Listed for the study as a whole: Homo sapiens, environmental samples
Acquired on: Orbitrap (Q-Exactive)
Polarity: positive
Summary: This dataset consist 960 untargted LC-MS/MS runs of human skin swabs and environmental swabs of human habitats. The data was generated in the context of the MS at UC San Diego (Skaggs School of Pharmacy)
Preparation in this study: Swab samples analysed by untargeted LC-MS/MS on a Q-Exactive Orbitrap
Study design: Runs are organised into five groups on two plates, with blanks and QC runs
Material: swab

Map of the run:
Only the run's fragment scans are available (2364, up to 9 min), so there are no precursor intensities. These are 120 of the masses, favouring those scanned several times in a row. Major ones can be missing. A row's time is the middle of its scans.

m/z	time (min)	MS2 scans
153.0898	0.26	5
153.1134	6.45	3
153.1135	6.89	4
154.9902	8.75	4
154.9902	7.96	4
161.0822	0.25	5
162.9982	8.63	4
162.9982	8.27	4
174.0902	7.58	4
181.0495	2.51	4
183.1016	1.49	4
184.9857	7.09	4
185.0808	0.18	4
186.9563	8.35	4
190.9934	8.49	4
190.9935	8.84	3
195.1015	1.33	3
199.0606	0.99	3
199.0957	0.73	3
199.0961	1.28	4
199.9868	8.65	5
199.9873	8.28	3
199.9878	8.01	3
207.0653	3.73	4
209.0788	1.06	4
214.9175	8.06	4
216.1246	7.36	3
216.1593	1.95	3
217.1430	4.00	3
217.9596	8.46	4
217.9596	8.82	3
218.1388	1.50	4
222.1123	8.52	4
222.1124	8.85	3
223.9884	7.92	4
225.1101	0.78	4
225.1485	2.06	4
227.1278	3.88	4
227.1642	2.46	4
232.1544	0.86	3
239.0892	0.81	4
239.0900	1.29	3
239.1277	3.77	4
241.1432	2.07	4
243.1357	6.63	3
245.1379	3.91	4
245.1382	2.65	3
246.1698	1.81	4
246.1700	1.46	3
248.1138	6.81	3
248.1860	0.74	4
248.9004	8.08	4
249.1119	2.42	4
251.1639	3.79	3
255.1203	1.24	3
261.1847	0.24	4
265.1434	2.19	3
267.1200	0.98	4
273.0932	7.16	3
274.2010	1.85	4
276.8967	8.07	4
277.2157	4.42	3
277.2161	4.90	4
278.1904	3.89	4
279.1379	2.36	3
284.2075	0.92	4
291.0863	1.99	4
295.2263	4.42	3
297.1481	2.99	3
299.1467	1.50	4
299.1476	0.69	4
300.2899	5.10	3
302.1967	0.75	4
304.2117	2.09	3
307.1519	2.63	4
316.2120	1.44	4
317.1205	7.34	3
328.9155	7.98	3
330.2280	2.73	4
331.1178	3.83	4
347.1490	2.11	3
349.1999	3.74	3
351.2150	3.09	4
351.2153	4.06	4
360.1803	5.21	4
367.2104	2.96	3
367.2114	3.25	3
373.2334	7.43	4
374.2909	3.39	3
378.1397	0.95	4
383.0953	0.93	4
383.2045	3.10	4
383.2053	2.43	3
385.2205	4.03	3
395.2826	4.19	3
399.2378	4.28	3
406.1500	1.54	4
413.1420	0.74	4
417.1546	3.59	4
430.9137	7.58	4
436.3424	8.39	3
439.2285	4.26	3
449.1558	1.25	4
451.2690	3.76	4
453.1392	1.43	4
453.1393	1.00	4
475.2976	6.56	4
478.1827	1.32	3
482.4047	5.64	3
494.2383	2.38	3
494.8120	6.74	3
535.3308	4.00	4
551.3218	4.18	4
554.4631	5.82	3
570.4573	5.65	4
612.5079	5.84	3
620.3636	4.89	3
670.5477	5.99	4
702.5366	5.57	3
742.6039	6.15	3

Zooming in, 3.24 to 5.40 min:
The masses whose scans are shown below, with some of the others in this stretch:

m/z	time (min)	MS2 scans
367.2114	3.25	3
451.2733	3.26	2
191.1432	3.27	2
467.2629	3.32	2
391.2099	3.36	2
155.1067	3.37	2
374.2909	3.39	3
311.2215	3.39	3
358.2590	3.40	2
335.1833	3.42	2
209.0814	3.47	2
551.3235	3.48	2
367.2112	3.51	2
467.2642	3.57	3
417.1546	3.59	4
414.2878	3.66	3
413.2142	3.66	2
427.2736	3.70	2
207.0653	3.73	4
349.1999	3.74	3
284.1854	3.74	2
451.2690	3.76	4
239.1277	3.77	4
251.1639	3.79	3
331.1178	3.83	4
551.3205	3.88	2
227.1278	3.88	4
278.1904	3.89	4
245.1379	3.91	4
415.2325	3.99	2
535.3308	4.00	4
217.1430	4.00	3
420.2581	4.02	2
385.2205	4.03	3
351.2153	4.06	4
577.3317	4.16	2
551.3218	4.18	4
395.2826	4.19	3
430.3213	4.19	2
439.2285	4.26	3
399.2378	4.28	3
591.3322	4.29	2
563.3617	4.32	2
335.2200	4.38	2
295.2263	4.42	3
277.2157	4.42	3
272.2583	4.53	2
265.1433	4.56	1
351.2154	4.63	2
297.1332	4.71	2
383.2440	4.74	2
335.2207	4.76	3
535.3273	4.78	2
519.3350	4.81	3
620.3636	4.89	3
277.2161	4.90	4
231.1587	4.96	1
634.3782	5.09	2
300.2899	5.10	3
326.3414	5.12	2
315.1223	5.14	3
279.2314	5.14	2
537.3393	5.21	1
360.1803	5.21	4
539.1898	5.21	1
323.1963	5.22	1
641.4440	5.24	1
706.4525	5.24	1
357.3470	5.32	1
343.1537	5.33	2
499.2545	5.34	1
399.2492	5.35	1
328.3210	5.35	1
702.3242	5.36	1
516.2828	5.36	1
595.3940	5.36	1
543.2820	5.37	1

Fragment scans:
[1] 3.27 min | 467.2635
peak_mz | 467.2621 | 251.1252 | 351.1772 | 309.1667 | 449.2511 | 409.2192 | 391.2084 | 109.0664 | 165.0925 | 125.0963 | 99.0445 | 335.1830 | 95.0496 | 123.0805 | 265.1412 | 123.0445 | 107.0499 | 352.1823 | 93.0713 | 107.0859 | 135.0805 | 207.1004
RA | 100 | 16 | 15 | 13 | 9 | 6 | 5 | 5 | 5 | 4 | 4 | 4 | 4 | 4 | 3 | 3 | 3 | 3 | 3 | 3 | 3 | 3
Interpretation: Ion formula probably C23H40NaO8+. This scan alone may not settle the call. Confidence 0.71.
Peak assignments:
  95.0496 C6H7O+
  99.0445 C5H7O2+
  107.0499 C7H7O+
  107.0859 C8H11+
  123.0445 C7H7O2+
  251.1252 C12H20NaO4+
  265.1412 C13H22NaO4+
  309.1667 C15H26NaO5+
  335.1830 C17H28NaO5+
  351.1772 C17H28NaO6+
  391.2084 C20H32NaO6+ (C3H8O2 lost)
  409.2192 C20H34NaO7+ (C3H6O lost)
  449.2511 C23H38NaO7+ (H2O lost)
  467.2621 precursor

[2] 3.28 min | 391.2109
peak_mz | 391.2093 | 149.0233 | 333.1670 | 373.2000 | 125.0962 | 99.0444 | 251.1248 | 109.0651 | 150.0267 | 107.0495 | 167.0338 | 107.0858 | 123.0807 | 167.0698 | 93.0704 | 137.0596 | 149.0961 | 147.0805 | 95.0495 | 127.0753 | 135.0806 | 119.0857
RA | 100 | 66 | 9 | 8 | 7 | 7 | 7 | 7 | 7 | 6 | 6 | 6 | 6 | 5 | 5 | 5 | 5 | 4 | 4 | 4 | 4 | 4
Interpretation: Ion formula probably C20H32NaO6+. Confidence 0.67.
Peak assignments:
  93.0704 C7H9+
  95.0495 C6H7O+
  99.0444 C5H7O2+
  107.0495 C7H7O+
  107.0858 C8H11+
  109.0651 C7H9O+
  119.0857 C9H11+
  127.0753 C7H11O2+
  137.0596 C8H9O2+
  147.0805 C10H11O+
  149.0233 C8H5O3+
  149.0961 C10H13O+
  167.0338 C8H7O4+
  167.0698 C9H11O3+
  251.1248 C12H20NaO4+
  333.1670 C17H26NaO5+ (C3H6O lost)
  373.2000 C20H30NaO5+ (H2O lost)
  391.2093 precursor

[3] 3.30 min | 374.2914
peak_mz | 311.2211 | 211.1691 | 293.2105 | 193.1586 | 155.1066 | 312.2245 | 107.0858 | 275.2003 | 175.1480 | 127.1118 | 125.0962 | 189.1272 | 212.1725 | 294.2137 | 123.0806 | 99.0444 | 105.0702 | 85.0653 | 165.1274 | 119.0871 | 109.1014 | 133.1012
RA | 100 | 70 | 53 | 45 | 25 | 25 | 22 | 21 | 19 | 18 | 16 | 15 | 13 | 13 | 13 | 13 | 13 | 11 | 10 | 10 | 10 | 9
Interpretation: Ion formula probably C20H40NO5+. This scan alone may not settle the call. Confidence 0.82.
Peak assignments:
  85.0653 C5H9O+
  99.0444 C5H7O2+
  105.0702 C8H9+
  107.0858 C8H11+
  109.1014 C8H13+
  127.1118 C8H15O+
  133.1012 C10H13+
  155.1066 C9H15O2+
  165.1274 C11H17O+
  175.1480 C13H19+
  189.1272 C13H17O+
  193.1586 C13H21O+
  211.1691 C13H23O2+
  275.2003 C18H27O2+
  293.2105 C18H29O3+
  311.2211 C18H31O4+

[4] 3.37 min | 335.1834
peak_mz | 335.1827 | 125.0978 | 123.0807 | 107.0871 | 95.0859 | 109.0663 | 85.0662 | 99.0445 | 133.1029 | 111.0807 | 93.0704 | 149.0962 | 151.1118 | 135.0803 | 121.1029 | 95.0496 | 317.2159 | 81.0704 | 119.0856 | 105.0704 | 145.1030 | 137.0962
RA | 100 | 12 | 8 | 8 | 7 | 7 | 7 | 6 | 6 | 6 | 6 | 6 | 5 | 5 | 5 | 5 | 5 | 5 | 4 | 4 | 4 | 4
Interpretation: Ion C17H28NaO5+, likely [M+Na]+ of C17H28O5; structure open. This scan alone may not settle the call. Confidence 0.75.
Peak assignments:
  81.0704 C6H9+
  93.0704 C7H9+
  95.0496 C6H7O+
  95.0859 C7H11+
  99.0445 C5H7O2+
  105.0704 C8H9+
  111.0807 C7H11O+
  119.0856 C9H11+
  137.0962 C9H13O+
  149.0962 C10H13O+
  151.1118 C10H15O+
  335.1827 precursor

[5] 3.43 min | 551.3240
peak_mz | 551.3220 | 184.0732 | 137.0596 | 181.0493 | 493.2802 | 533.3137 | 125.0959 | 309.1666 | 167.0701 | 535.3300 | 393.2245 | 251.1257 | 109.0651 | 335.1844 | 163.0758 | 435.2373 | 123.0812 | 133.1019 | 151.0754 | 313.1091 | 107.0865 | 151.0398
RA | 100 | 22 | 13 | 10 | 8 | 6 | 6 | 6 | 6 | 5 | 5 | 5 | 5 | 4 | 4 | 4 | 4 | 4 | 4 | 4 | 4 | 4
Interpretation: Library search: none. Formula: undetermined. Losses from the precursor: H2O to 533.3137. By mass alone: 133.1019 C10H13+, 109.0651 C7H9O+.

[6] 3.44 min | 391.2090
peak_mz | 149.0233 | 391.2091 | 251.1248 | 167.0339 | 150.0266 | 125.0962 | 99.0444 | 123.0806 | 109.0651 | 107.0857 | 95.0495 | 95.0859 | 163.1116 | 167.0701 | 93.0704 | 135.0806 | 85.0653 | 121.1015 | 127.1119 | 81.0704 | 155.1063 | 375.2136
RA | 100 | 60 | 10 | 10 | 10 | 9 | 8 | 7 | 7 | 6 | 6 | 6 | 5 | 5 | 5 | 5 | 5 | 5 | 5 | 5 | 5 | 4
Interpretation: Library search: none. Formula: undetermined. By mass alone: 109.0651 C7H9O+, 107.0857 C8H11+, 99.0444 C5H7O2+, 95.0859 C7H11+, 95.0495 C6H7O+.

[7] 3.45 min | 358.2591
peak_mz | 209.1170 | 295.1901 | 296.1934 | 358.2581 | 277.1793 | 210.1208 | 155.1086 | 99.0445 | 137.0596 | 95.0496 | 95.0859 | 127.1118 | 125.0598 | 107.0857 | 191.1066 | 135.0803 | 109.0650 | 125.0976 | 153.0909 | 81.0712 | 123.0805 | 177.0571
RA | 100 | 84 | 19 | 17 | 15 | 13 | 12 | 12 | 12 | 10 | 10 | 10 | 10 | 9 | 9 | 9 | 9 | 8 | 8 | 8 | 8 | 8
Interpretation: Ion formula probably C19H36NO5+. This scan alone may not settle the call.

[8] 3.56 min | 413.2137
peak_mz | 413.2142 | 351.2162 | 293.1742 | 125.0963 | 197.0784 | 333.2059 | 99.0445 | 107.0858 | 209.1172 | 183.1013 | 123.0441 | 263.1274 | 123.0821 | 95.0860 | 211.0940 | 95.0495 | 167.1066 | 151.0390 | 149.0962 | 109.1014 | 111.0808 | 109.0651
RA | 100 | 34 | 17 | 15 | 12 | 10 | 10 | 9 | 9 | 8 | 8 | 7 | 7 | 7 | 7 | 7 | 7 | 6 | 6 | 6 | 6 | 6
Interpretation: Ion C19H34NaO8+, likely [M+Na]+ of C19H34O8; structure open. This ion alone may not settle the call. Confidence 0.92.
Peak assignments:
  95.0495 C6H7O+
  95.0860 C7H11+
  99.0445 C5H7O2+
  107.0858 C8H11+
  109.0651 C7H9O+
  109.1014 C8H13+
  111.0808 C7H11O+
  123.0441 C7H7O2+
  149.0962 C10H13O+
  151.0390 C8H7O3+
  167.1066 C10H15O2+
  183.1013 C10H15O3+
  197.0784 C8H14NaO4+
  209.1172 C12H17O3+
  211.0940 C9H16NaO4+
  293.1742 C17H25O4+
  351.2162 C18H32NaO5+ (CH2O3 lost)
  413.2142 precursor

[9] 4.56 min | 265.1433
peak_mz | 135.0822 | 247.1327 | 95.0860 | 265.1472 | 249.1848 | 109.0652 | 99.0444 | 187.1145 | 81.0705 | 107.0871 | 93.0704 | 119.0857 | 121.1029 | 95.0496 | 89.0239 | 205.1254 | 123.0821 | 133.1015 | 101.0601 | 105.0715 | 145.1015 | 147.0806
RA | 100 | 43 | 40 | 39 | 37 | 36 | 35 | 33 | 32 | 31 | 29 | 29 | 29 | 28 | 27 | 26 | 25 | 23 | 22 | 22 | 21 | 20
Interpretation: The ion is C15H21O4+.

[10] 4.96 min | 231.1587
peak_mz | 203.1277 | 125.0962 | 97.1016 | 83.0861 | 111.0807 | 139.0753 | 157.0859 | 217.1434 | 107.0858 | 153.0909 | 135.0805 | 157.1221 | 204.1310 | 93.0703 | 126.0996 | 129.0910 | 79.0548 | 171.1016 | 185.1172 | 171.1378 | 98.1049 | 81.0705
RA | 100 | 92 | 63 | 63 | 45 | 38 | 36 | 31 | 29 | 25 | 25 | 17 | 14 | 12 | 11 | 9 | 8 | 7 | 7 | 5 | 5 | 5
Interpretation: Level 3: related to the [M+H]+ ion of Diethyl azelate, CCOC(=O)CCCCCCCC(=O)OCC, with -CH2 (-14.0157 Da). That gives C12H22O4 ([M+H]+). The link is tentative.
Peak assignments:
  79.0548 C6H7+
  83.0861 C6H11+
  93.0703 C7H9+
  97.1016 C7H13+
  107.0858 C8H11+
  111.0807 C7H11O+
  129.0910 C7H13O2+
  153.0909 C9H13O2+
  157.0859 C8H13O3+ (C4H10O lost)
  157.1221 C9H17O2+ (C3H6O2 lost)
  171.1016 C9H15O3+ (C3H8O lost)
  171.1378 C10H19O2+ (C2H4O2 lost)
  185.1172 C10H17O3+ (C2H6O lost)
  203.1277 C10H19O4+ (C2H4 lost)
  217.1434 C11H21O4+ (CH2 lost)

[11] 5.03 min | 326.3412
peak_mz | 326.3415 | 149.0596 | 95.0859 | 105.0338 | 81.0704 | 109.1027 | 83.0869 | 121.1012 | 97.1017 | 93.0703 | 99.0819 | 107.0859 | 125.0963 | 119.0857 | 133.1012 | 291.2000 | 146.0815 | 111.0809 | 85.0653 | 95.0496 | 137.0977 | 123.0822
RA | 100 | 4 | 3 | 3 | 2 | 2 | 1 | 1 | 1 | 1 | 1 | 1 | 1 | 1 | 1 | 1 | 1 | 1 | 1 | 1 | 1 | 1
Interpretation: Ion formula probably C21H44NO+. This spectrum alone may not be enough to confirm it.

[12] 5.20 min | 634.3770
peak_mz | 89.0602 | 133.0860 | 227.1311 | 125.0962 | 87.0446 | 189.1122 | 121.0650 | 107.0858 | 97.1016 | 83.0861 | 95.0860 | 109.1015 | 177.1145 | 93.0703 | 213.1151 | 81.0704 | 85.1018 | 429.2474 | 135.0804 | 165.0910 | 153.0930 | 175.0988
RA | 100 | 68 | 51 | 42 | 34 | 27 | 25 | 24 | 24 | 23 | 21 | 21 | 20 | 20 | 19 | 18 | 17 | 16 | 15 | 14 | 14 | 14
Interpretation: Ion formula probably C31H56NO12+. This scan alone may not settle the call. Confidence 0.80.
Peak assignments:
  81.0704 C6H9+
  83.0861 C6H11+
  85.1018 C6H13+
  87.0446 C4H7O2+
  89.0602 C4H9O2+
  93.0703 C7H9+
  95.0860 C7H11+
  97.1016 C7H13+
  107.0858 C8H11+
  109.1015 C8H13+
  121.0650 C8H9O+
  133.0860 C6H13O3+
  165.0910 C10H13O2+
  175.0988 C11H13NO+•
  177.1145 C11H15NO+•
  189.1122 C9H17O4+
  213.1151 C14H15NO+•
  227.1311 C15H17NO+•
  429.2474 C22H37O8+

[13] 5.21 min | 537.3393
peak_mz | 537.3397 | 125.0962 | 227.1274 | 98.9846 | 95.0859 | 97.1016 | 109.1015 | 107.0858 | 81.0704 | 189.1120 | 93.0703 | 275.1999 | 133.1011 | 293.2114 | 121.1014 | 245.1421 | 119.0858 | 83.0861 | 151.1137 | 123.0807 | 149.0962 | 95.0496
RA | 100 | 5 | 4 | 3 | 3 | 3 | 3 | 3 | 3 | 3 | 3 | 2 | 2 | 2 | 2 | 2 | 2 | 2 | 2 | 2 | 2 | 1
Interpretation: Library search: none. Ranked ion formulas (unconfirmed): C28H50NaO8+ 0.16. By mass alone: 149.0962 C10H13O+, 133.1011 C10H13+, 119.0858 C9H11+, 109.1015 C8H13+, 107.0858 C8H11+, 97.1016 C7H13+, 95.0859 C7H11+, 95.0496 C6H7O+, 93.0703 C7H9+, 83.0861 C6H11+, 81.0704 C6H9+.

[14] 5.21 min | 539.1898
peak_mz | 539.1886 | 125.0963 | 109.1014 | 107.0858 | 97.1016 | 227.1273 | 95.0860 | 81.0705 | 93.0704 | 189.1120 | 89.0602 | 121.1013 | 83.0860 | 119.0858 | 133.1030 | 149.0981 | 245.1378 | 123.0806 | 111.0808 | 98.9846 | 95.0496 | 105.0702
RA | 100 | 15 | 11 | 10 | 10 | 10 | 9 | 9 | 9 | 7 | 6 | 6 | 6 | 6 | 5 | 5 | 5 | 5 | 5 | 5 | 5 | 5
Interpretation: Ion C27H32NaO10+, likely [M+Na]+ of C27H32O10; structure open. Confidence 0.87. Likely class: Benzene and substituted derivatives. This ion alone may not settle the call.
Peak assignments:
  81.0705 C6H9+
  83.0860 C6H11+
  89.0602 C4H9O2+
  93.0704 C7H9+
  95.0496 C6H7O+
  95.0860 C7H11+
  97.1016 C7H13+
  105.0702 C8H9+
  107.0858 C8H11+
  109.1014 C8H13+
  111.0808 C7H11O+
  119.0858 C9H11+
  189.1120 C9H17O4+
  227.1273 C12H19O4+
  245.1378 C12H21O5+
  539.1886 precursor

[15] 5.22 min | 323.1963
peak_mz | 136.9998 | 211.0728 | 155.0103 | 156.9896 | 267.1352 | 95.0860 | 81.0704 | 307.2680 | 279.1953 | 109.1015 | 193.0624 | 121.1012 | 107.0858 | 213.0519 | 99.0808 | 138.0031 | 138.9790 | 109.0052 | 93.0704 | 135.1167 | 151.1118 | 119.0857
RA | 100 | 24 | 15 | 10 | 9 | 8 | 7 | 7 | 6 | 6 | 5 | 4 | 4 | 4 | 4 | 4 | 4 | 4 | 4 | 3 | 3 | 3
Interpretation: [M+H]+ of C15H31O5P; best candidate, uncertain: butyl 3-dibutoxyphosphorylpropanoate, CCCCOC(=O)CCP(=O)(OCCCC)OCCCC. Confidence 0.69. Likely class: Organic phosphonic acids and derivatives.
Peak assignments:
  81.0704 C6H9+
  95.0860 C7H11+
  107.0858 C8H11+
  109.1015 C8H13+
  136.9998 C3H6O4P+
  155.0103 C3H8O5P+
  193.0624 C7H14O4P+
  211.0728 C7H16O5P+
  267.1352 C11H24O5P+ (C4H8 lost)
Candidates for C15H31O5P [M+H]+, with the chance of each:
  butyl 3-dibutoxyphosphorylpropanoate, CCCCOC(=O)CCP(=O)(OCCCC)OCCCC (69%)
  not listed (31%)

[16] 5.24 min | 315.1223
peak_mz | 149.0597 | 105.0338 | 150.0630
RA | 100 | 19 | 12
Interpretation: [M+H]+ of C18H18O5; probably Diethylene glycol dibenzoate, O=C(OCCOCCOC(=O)c1ccccc1)c1ccccc1 or a near isomer. Confidence 0.89.
Peak assignments:
  105.0338 C7H5O+
  149.0597 C9H9O2+
Candidates for C18H18O5 [M+H]+, with the chance of each:
  Diethylene glycol dibenzoate, O=C(OCCOCCOC(=O)c1ccccc1)c1ccccc1 (42%)
  not listed (58%)

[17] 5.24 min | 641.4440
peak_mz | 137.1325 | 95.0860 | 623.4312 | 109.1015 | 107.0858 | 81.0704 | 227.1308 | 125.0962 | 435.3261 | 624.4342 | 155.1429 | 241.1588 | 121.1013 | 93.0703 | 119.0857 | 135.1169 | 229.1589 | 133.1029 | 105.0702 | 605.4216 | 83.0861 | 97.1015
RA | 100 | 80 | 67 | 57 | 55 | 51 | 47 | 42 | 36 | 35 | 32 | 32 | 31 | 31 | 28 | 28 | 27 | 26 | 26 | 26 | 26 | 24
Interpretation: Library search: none. Ranked ion formulas (unconfirmed): C39H61O7+ 0.72; C38H62N2O4P+ 0.14. The first would be C39H60O7 as [M+H]+. Assuming C39H61O7+: assigned product ions: 623.4312 C39H59O6+, 605.4216 C39H57O5+, 435.3261 C30H43O2+, 241.1588 C17H21O+, 229.1589 C16H21O+, 155.1429 C10H19O+, 137.1325 C10H17+, 135.1169 C10H15+, 119.0857 C9H11+, 109.1015 C8H13+, 107.0858 C8H11+, 105.0702 C8H9+, 97.1015 C7H13+, 95.0860 C7H11+, 93.0703 C7H9+, 83.0861 C6H11+, 81.0704 C6H9+. Losses from the precursor: 2 H2O to 605.4216.

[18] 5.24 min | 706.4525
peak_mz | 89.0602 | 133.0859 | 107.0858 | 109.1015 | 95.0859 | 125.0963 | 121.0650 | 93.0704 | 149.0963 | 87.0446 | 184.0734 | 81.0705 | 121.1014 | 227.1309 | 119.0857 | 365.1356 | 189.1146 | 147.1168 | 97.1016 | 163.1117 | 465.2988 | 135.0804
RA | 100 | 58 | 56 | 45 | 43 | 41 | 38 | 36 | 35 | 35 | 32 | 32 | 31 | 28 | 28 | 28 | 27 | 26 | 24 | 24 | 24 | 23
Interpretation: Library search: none. Ranked ion formulas (unconfirmed): C39H64NO10+ 0.57. Assuming C39H64NO10+: assigned ions: 163.1117 C11H15O+, 149.0963 C10H13O+, 147.1168 C11H15+, 121.0650 C8H9O+, 119.0857 C9H11+, 109.1015 C8H13+, 107.0858 C8H11+, 97.1016 C7H13+, 95.0859 C7H11+, 93.0704 C7H9+, 87.0446 C4H7O2+, 81.0705 C6H9+.

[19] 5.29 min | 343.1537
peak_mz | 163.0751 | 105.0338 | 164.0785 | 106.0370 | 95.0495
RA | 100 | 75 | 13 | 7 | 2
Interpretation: [M+H]+ of C20H22O5; best candidate, uncertain: Di(propylene glycol) dibenzoate, CC(COCC(C)OC(=O)c1ccccc1)OC(=O)c1ccccc1. Confidence 0.61. Likely class: Benzene and substituted derivatives.
Peak assignments:
  105.0338 C7H5O+
  163.0751 C10H11O2+
Candidates for C20H22O5 [M+H]+, with the chance of each:
  Di(propylene glycol) dibenzoate, CC(COCC(C)OC(=O)c1ccccc1)OC(=O)c1ccccc1 (61%)
  2-(2-benzoyloxypropoxy)propyl benzoate, CC(COC(=O)c1ccccc1)OCC(C)OC(=O)c1ccccc1 (11%)
  3-(3-benzoyloxypropoxy)propyl benzoate, O=C(OCCCOCCCOC(=O)c1ccccc1)c1ccccc1 (10%)
  2-(1-benzoyloxypropan-2-yloxy)propyl benzoate, CC(COC(=O)c1ccccc1)OC(C)COC(=O)c1ccccc1 (9%)
  not listed (9%)

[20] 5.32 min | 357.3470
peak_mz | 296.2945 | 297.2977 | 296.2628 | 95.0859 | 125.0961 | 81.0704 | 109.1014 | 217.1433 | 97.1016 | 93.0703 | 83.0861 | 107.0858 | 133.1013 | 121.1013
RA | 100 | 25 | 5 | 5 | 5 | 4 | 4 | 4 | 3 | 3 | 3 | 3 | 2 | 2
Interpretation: Ion C21H45N2O2+, likely [M+H]+ of C21H44N2O2; structure open. Confidence 0.87.
Peak assignments:
  95.0859 C7H11+
  296.2945 C19H38NO+ (C2H7NO lost)
Candidates for C21H44N2O2 [M+H]+, with the chance of each:
  3-(hexadecanoylamino)-N,N-dimethylpropan-1-amine oxide, CCCCCCCCCCCCCCCC(=O)NCCC[N+](C)(C)[O-] (25%)
  N-[3-(2-hydroxyethylamino)propyl]hexadecanamide, CCCCCCCCCCCCCCCC(=O)NCCCNCCO (3%)
  not listed (72%)

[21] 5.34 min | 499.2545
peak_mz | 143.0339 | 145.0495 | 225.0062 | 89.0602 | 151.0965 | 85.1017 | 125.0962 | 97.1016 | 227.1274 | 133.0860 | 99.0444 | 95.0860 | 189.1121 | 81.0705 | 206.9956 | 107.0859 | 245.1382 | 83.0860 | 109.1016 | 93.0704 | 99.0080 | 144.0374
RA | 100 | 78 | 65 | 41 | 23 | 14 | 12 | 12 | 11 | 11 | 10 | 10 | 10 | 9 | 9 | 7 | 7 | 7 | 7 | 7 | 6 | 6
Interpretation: Ion formula probably C22H43O10S+. This ion alone may not settle the call. Confidence 0.59.
Peak assignments:
  81.0705 C6H9+
  83.0860 C6H11+
  85.1017 C6H13+
  89.0602 C4H9O2+
  93.0704 C7H9+
  95.0860 C7H11+
  97.1016 C7H13+
  99.0080 C4H3O3+
  99.0444 C5H7O2+
  107.0859 C8H11+
  109.1016 C8H13+
  133.0860 C6H13O3+
  143.0339 C6H7O4+
  145.0495 C6H9O4+
  151.0965 C6H15O4+
  189.1121 C9H17O4+
  206.9956 C6H7O6S+
  225.0062 C6H9O7S+
  227.1274 C12H19O4+
  245.1382 C12H21O5+

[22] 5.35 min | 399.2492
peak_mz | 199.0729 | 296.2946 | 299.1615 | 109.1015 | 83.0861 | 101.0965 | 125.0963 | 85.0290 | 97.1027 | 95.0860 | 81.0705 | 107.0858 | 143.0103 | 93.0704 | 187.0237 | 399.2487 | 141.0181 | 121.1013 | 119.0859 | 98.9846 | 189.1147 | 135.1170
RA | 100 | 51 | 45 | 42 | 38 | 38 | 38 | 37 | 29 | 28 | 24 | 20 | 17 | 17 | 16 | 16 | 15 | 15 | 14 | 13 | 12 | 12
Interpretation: Likely Tri(butoxyethyl)phosphate, CCCCOCCOP(=O)(OCCOCCCC)OCCOCCCC (C18H39O7P, [M+H]+). Confidence 0.86. Likely class: Organic phosphoric acids and derivatives. This scan alone may not settle the call.
Peak assignments:
  81.0705 C6H9+
  83.0861 C6H11+
  85.0290 C4H5O2+
  93.0704 C7H9+
  95.0860 C7H11+
  98.9846 H4O4P+
  101.0965 C6H13O+
  107.0858 C8H11+
  109.1015 C8H13+
  119.0859 C9H11+
  135.1170 C10H15+
  141.0181 C6H5O4+
  143.0103 C2H8O5P+
  199.0729 C6H16O5P+
  299.1615 C12H28O6P+
  399.2487 precursor
Candidates for C18H39O7P [M+H]+, with the chance of each:
  Tri(butoxyethyl)phosphate, CCCCOCCOP(=O)(OCCOCCCC)OCCOCCCC (86%)
  not listed (14%)

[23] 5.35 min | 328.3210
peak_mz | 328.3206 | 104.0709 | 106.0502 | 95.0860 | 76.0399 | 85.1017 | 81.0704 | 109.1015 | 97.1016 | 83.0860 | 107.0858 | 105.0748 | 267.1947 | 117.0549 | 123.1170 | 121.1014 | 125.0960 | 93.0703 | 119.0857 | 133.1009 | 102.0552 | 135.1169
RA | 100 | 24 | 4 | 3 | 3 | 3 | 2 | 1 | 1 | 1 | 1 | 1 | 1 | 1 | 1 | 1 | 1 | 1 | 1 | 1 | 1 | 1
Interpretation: Ion C20H42NO2+, likely [M+H]+ of C20H41NO2; structure open. Confidence 0.75.
Peak assignments:
  76.0399 C2H6NO2+
  81.0704 C6H9+
  83.0860 C6H11+
  85.1017 C6H13+
  95.0860 C7H11+
  97.1016 C7H13+
  104.0709 C4H10NO2+
  107.0858 C8H11+
  109.1015 C8H13+
  328.3206 precursor

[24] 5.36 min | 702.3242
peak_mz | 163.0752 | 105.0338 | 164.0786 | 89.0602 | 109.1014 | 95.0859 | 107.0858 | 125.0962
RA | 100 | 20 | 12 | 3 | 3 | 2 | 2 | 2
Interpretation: Comes out with scan 19, and together they fit one molecule, C20H22O5, as [M+H]+ there and [2M+NH4]+ here. [2M+NH4]+ of C20H22O5; best candidate, uncertain: Di(propylene glycol) dibenzoate, CC(COCC(C)OC(=O)c1ccccc1)OC(=O)c1ccccc1. This ion alone may not settle the call. Confidence 0.51.
Peak assignments:
  105.0338 C7H5O+
  163.0752 C10H11O2+

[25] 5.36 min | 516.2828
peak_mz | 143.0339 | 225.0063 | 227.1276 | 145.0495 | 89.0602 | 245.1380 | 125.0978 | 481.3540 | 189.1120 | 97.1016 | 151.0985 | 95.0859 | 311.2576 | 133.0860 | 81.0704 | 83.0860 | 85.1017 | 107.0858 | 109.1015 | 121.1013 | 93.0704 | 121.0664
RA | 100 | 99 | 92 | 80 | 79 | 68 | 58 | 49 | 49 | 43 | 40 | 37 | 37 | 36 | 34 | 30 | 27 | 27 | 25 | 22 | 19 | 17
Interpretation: Ion formula probably C22H46NO10S+. Confidence 0.75.
Peak assignments:
  81.0704 C6H9+
  83.0860 C6H11+
  85.1017 C6H13+
  89.0602 C4H9O2+
  93.0704 C7H9+
  95.0859 C7H11+
  97.1016 C7H13+
  107.0858 C8H11+
  109.1015 C8H13+
  133.0860 C6H13O3+
  143.0339 C6H7O4+
  145.0495 C6H9O4+
  151.0985 C9H13NO+•
  189.1120 C9H17O4+
  225.0063 C6H9O7S+
  227.1276 C12H19O4+
  245.1380 C12H21O5+
  311.2576 C19H35O3+

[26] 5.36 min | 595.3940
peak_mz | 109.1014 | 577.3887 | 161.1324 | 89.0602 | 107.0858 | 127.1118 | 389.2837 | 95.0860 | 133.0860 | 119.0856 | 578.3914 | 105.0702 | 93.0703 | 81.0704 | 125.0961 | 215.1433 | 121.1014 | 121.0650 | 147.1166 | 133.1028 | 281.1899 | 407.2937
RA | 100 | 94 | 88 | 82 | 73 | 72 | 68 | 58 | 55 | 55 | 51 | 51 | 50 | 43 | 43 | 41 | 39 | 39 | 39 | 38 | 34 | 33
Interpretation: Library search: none. Formula: undetermined. By mass alone: 161.1324 C12H17+, 147.1166 C11H15+, 133.0860 C6H13O3+, 127.1118 C8H15O+, 121.0650 C8H9O+, 119.0856 C9H11+, 109.1014 C8H13+, 107.0858 C8H11+, 105.0702 C8H9+, 95.0860 C7H11+, 93.0703 C7H9+, 89.0602 C4H9O2+, 81.0704 C6H9+.

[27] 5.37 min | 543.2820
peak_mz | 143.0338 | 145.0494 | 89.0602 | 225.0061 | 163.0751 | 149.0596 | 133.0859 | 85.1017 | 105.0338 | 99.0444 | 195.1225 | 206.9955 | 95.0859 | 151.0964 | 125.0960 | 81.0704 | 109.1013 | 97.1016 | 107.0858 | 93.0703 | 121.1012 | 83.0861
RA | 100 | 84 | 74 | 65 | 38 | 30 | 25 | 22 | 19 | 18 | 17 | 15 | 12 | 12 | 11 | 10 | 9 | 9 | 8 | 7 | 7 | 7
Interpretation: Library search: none. Formula: undetermined. By mass alone: 109.1013 C8H13+, 107.0858 C8H11+, 99.0444 C5H7O2+, 97.1016 C7H13+, 95.0859 C7H11+, 93.0703 C7H9+, 89.0602 C4H9O2+, 85.1017 C6H13+, 83.0861 C6H11+, 81.0704 C6H9+.

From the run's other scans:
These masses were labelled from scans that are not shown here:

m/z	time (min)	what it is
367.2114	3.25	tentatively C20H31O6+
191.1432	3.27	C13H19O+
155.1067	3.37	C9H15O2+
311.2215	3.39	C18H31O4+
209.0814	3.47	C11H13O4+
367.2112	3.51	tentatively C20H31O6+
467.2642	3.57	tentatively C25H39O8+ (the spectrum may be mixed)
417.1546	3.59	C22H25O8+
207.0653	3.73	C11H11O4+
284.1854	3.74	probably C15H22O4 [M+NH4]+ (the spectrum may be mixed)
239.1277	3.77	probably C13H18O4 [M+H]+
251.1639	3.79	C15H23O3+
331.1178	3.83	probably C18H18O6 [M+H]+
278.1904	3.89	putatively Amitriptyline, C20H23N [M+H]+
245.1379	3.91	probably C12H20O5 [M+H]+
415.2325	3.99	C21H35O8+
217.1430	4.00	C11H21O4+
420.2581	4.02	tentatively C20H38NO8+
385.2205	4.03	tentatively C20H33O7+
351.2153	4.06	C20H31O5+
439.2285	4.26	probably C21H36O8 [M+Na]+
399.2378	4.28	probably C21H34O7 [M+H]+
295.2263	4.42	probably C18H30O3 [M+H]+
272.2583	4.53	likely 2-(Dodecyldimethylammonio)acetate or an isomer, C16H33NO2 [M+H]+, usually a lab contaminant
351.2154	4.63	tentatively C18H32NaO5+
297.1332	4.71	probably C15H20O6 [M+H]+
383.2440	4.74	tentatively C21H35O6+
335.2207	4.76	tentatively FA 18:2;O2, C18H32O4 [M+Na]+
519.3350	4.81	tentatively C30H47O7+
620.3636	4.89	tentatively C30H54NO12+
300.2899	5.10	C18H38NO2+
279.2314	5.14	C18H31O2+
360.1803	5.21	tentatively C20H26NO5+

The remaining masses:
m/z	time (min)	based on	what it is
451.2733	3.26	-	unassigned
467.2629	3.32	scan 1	tentatively C23H40NaO8+
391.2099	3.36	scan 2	tentatively C20H32NaO6+
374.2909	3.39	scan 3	tentatively C20H40NO5+
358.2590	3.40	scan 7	tentatively C19H36NO5+
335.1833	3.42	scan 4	probably C17H28O5 [M+Na]+
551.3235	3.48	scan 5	unassigned
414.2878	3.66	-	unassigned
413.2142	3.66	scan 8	probably C19H34O8 [M+Na]+
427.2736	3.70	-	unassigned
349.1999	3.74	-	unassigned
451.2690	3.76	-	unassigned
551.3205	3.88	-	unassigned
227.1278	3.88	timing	probably [M+H-H2O]+ of the molecule that gives 245.1379 (C12H20O5)
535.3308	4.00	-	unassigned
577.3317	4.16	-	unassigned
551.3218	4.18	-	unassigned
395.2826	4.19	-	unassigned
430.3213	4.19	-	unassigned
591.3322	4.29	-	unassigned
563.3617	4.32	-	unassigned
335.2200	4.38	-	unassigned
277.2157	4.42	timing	probably [M+H-H2O]+ of the molecule that gives 295.2263 (C18H30O3)
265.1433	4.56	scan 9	probably C15H21O4+
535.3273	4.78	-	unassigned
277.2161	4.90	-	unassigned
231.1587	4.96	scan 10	probably C12H22O4 [M+H]+
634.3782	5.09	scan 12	tentatively C31H56NO12+
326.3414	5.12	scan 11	tentatively C21H44NO+
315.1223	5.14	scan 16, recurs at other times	likely Diethylene glycol dibenzoate or an isomer, C18H18O5 [M+H]+, usually a lab contaminant (perhaps background, or a peak's tail)
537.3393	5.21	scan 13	unassigned
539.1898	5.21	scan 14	probably C27H32O10 [M+Na]+
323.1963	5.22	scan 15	tentatively butyl 3-dibutoxyphosphorylpropanoate, C15H31O5P [M+H]+, usually a lab contaminant
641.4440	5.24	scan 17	unassigned
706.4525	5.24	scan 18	unassigned
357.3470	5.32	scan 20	probably C21H44N2O2 [M+H]+
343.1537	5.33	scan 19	tentatively Di(propylene glycol) dibenzoate, C20H22O5 [M+H]+, usually a lab contaminant
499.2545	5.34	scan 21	tentatively C22H43O10S+
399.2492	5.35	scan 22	likely Tri(butoxyethyl)phosphate, C18H39O7P [M+H]+, usually a lab contaminant
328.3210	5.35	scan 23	probably C20H41NO2 [M+H]+
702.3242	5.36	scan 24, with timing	probably [2M+NH4]+ of the molecule that gives 343.1537 (tentatively Di(propylene glycol) dibenzoate), usually a lab contaminant
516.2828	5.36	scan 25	tentatively C22H46NO10S+
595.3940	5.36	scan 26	unassigned
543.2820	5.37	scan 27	unassigned

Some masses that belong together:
- At 3.91 min, 2 masses probably come from one molecule, C12H20O5: 245.1379 [M+H]+ and 227.1278 [M+H-H2O]+.
- At 4.42 min, 2 masses probably come from one molecule, C18H30O3: 295.2263 [M+H]+ and 277.2157 [M+H-H2O]+.
- At 5.33 min, 2 masses probably come from one molecule, tentatively Di(propylene glycol) dibenzoate (C20H22O5), usually a lab contaminant: 343.1537 [M+H]+ and 702.3242 [2M+NH4]+.